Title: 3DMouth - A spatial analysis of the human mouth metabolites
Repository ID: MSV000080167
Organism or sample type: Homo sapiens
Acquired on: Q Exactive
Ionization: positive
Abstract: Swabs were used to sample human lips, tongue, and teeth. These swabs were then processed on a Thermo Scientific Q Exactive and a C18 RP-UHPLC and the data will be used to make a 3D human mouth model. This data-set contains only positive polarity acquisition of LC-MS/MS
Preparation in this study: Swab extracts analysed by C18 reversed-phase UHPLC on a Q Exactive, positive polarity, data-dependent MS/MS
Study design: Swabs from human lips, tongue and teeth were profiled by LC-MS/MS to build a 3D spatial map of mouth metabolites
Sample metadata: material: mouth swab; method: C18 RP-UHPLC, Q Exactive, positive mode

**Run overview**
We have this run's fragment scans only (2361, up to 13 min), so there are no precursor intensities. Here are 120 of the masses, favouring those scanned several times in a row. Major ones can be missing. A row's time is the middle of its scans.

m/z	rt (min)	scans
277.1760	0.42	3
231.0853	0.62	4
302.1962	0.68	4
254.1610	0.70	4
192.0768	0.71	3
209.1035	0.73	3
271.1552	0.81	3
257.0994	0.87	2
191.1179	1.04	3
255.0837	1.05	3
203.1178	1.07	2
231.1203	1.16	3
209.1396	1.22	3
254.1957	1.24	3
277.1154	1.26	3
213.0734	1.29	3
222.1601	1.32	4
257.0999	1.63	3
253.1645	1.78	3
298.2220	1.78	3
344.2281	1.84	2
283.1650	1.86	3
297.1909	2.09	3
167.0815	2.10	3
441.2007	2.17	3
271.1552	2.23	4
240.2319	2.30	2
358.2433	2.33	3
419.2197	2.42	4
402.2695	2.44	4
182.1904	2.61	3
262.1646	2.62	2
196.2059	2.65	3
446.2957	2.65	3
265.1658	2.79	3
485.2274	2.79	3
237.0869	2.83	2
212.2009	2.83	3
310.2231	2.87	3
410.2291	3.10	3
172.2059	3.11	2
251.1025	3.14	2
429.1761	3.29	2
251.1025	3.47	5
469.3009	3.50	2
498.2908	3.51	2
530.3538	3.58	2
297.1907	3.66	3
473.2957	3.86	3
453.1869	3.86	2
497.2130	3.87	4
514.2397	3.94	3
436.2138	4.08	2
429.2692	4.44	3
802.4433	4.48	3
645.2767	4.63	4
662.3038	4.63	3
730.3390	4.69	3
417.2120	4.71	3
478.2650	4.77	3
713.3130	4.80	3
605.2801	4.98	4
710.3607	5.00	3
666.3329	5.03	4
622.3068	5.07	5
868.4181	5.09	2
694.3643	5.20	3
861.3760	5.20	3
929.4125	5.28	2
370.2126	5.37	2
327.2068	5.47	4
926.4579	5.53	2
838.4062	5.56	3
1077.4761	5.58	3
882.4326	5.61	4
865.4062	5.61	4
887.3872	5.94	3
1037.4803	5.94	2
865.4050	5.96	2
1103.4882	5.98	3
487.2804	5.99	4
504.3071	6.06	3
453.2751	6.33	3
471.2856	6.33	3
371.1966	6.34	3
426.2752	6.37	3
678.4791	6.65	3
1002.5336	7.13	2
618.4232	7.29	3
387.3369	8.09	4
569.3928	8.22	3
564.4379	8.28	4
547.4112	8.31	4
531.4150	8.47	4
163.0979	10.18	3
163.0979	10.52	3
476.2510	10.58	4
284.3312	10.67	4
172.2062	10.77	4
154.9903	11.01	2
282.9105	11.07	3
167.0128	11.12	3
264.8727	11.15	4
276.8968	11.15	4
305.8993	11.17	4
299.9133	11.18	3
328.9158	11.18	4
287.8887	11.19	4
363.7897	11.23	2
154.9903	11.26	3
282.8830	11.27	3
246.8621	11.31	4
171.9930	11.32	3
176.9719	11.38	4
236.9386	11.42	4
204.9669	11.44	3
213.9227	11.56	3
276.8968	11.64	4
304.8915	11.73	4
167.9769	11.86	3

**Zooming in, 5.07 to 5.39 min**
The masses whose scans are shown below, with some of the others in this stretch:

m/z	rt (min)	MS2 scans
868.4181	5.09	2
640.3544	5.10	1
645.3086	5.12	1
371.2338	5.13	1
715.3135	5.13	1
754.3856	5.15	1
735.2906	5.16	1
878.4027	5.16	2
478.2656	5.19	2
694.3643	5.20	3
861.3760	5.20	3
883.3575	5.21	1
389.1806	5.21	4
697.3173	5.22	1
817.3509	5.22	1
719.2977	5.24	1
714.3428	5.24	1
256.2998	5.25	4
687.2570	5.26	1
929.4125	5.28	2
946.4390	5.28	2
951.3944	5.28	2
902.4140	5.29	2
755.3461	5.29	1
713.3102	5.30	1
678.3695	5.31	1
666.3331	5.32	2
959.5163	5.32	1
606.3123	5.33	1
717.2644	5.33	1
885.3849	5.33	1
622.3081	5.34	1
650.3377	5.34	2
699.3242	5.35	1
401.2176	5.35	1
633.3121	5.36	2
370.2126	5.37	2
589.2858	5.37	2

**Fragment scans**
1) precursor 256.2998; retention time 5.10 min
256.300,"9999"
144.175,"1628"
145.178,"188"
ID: The ion is C17H38N+. Estimated probability 1.00. Likely class: Organonitrogen compounds.

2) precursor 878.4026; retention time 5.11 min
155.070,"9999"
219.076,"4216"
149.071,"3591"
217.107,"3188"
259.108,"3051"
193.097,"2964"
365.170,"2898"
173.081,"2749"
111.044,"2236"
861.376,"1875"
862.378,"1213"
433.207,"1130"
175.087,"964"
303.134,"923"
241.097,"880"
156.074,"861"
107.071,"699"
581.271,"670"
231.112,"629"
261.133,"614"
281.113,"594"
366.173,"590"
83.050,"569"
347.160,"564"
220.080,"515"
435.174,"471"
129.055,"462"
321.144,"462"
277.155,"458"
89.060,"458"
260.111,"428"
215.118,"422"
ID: Assigned ions: 193.097 C10H13N2O2+, 173.081 C8H13O4+, 149.071 C8H9N2O+, 111.044 C6H7O2+. Best ion formula, uncertain: C41H60N5O16+. Estimated probability 0.58.

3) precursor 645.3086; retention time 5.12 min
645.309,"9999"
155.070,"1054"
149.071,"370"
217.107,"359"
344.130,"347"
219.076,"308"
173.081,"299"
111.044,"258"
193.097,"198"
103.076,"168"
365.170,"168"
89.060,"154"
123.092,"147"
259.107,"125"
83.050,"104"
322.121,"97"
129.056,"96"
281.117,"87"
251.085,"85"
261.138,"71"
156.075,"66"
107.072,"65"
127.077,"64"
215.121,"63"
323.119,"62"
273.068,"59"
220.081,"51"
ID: Ion C29H50NaO14+, likely [M+Na]+ of C29H50O14; structure open. This ion alone may not settle the call. Estimated probability 0.84.

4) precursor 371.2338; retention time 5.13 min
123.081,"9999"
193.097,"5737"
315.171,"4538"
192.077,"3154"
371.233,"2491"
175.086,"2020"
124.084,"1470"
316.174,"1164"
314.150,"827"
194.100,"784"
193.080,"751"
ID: Assigned ions: 193.097 C10H13N2O2+, 123.081 C8H11O+. Ion C22H31N2O3+, likely [M+H]+ of C22H30N2O3; structure open. Estimated probability 0.89.

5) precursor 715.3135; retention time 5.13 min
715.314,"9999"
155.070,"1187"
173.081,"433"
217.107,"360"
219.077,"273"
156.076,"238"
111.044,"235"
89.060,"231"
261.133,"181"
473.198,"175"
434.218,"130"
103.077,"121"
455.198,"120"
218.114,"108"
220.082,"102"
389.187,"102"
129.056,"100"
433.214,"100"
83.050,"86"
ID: Ion C32H52NaO16+, likely [M+Na]+ of C32H52O16; structure open. Estimated probability 0.90. Likely class: Carboxylic acids and derivatives. This ion alone may not settle the call.

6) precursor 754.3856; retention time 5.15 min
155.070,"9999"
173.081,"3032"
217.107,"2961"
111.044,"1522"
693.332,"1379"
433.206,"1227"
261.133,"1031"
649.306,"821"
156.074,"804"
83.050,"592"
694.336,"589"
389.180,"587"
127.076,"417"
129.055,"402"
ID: Assigned ions: 217.107 C10H17O5+, 173.081 C8H13O4+. Ion C34H60NO17+, likely [M+NH4]+ of C34H56O17; structure open. Estimated probability 0.84.

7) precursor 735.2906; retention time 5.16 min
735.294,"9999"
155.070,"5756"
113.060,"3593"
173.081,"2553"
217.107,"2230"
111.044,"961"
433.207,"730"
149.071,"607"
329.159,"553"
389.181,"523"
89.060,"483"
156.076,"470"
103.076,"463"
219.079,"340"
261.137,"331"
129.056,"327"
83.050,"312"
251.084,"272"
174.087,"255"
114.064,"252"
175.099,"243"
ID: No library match. Formula: undetermined. Fragments with one fitting formula: 89.060 C4H9O2+.

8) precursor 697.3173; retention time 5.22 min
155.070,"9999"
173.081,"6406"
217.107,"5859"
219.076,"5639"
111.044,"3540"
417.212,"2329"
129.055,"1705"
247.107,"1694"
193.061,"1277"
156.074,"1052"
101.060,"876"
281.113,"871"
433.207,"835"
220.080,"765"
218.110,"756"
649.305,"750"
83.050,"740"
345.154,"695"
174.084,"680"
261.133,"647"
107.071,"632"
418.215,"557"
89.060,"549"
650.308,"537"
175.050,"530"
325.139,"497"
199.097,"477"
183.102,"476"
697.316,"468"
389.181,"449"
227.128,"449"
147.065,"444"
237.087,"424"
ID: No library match. Formula: undetermined. Fragments with one fitting formula: 107.071 C4H11O3+, 89.060 C4H9O2+.

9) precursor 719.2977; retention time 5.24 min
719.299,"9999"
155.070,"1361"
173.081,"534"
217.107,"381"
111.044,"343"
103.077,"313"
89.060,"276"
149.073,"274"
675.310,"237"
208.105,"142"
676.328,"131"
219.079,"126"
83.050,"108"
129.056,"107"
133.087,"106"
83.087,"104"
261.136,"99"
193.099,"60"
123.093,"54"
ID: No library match. Tentative formulas, best first: C30H47N4O16+ 0.11. Neutral losses: CO2 to 675.310. Fragments with one fitting formula: 89.060 C4H9O2+, 83.087 C6H11+. Commonly read as 89.060 (polyethylene glycol unit), though other structures fit.

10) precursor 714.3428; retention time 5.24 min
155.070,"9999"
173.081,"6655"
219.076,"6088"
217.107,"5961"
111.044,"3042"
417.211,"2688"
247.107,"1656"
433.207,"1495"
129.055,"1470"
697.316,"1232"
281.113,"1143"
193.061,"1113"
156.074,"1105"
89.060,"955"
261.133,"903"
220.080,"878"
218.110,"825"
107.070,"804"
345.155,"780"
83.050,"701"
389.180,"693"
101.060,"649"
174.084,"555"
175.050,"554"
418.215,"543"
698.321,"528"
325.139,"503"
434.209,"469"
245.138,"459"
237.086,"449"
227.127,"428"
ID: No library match. Formula: undetermined. Neutral losses: NH3 to 697.316. Fragments with one fitting formula: 107.070 C4H11O3+, 89.060 C4H9O2+.

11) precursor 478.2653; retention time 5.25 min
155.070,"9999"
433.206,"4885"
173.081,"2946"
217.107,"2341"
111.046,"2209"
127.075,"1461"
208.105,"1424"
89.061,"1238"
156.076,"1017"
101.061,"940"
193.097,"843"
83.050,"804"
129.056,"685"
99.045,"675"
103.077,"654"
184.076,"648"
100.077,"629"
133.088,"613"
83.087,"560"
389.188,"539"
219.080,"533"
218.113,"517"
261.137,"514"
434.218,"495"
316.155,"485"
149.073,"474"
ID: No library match. Tentative formulas, best first: C22H40NO10+ 0.45. Fragments with one fitting formula: 89.061 C4H9O2+, 83.087 C6H11+.

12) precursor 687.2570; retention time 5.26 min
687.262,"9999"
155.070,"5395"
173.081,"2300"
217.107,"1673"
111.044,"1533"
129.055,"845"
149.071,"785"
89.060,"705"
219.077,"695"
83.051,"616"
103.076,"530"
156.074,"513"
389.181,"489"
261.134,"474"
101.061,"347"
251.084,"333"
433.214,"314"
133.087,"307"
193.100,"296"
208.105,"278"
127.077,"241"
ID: Ion C30H48KO15+, likely [M+K]+ of C30H48O15; structure open. This ion alone may not settle the call. Estimated probability 0.70.

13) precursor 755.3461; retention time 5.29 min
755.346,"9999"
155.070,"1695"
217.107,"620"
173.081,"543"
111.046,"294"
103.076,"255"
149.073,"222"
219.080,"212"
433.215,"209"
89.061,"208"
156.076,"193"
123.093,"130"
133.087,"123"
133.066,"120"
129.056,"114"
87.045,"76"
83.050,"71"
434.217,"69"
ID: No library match. Formula: undetermined. Fragments with one fitting formula: 123.093 C7H11N2+, 89.061 C4H9O2+.

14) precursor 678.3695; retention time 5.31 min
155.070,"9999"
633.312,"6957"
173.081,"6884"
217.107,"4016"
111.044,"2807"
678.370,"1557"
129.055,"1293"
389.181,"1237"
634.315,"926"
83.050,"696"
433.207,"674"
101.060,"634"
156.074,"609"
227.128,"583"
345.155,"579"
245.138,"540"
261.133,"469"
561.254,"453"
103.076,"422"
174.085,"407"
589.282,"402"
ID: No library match. Tentative formulas, best first: C32H56NO14+ 0.32. Neutral losses: C2H7N to 633.312.

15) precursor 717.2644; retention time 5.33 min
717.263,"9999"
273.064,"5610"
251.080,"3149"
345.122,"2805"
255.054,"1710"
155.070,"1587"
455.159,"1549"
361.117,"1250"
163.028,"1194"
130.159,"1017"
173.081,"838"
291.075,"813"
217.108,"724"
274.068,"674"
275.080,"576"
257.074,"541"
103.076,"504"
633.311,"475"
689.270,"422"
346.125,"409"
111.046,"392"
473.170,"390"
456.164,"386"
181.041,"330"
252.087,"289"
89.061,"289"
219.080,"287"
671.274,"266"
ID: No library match. Formula: undetermined. Fragments with one fitting formula: 130.159 C8H20N+, 89.061 C4H9O2+.

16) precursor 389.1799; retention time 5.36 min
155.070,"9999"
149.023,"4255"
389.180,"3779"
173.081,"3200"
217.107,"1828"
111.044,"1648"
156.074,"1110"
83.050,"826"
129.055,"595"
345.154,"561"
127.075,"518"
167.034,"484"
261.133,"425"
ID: Peaks explained: 217.107 C10H17O5+, 173.081 C8H13O4+, 149.023 C8H5O3+. Tentatively 1,4,7,14,17-pentaoxacyclotricosane-8,13,18,23-tetrone, O=C1CCCCC(=O)OCCOC(=O)CCCCC(=O)OCCOCCO1 (C18H28O9, [M+H]+). Estimated probability 0.65.
Ranked candidates for C18H28O9 [M+H]+: 1,4,7,14,17-pentaoxacyclotricosane-8,13,18,23-tetrone, O=C1CCCCC(=O)OCCOC(=O)CCCCC(=O)OCCOCCO1, p=65%; something else, p=35%

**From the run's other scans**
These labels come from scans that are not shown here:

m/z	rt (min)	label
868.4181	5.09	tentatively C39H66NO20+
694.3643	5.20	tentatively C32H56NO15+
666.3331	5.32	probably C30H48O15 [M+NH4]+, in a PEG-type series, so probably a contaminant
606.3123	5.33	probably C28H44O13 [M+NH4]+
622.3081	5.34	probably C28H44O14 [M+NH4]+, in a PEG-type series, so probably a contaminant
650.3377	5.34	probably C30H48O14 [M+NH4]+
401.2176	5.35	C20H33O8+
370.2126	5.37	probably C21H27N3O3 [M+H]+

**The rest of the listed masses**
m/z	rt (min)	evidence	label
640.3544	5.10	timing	probably [M+NH4]+ of the molecule that gives 645.3086 (C29H50O14)
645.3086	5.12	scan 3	probably C29H50O14 [M+Na]+
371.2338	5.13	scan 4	probably C22H30N2O3 [M+H]+
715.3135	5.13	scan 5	probably C32H52O16 [M+Na]+
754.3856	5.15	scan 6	probably C34H56O17 [M+NH4]+, in a PEG-type series, so probably a contaminant
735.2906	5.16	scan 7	unassigned
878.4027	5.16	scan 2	tentatively C41H60N5O16+
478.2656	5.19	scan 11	unassigned
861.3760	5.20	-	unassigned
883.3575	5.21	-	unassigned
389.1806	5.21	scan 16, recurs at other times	tentatively 1,4,7,14,17-pentaoxacyclotricosane-8,13,18,23-tetrone, C18H28O9 [M+H]+, usually a lab contaminant (perhaps background, or a peak's tail)
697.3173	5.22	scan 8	unassigned
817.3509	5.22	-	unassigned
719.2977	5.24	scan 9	unassigned
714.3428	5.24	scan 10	unassigned
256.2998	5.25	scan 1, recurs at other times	C17H38N+ (perhaps background, or a peak's tail)
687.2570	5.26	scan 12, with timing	probably [M+K]+ of the molecule that gives 666.3331 (C30H48O15), in a PEG-type series, so probably a contaminant
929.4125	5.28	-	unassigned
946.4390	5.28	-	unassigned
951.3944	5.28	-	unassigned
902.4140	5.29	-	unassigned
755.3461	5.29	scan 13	unassigned
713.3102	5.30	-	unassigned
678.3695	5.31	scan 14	unassigned
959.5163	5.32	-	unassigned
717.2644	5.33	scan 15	unassigned
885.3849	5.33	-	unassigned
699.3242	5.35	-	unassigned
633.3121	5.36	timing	probably [M+H]+ of the molecule that gives 650.3377 (C30H48O14)
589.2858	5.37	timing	probably [M+H]+ of the molecule that gives 606.3123 (C28H44O13)

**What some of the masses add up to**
- At 5.12 min, 2 masses probably come from one molecule, C29H50O14: 645.3086 [M+Na]+ and 640.3544 [M+NH4]+.
- At 5.32 min, 2 masses probably come from one molecule, C30H48O15, in a PEG-type series, so probably a contaminant: 666.3331 [M+NH4]+ and 687.2570 [M+K]+.
- At 5.33 min, 2 masses probably come from one molecule, C28H44O13: 606.3123 [M+NH4]+ and 589.2858 [M+H]+.
- At 5.34 min, 2 masses probably come from one molecule, C30H48O14: 650.3377 [M+NH4]+ and 633.3121 [M+H]+.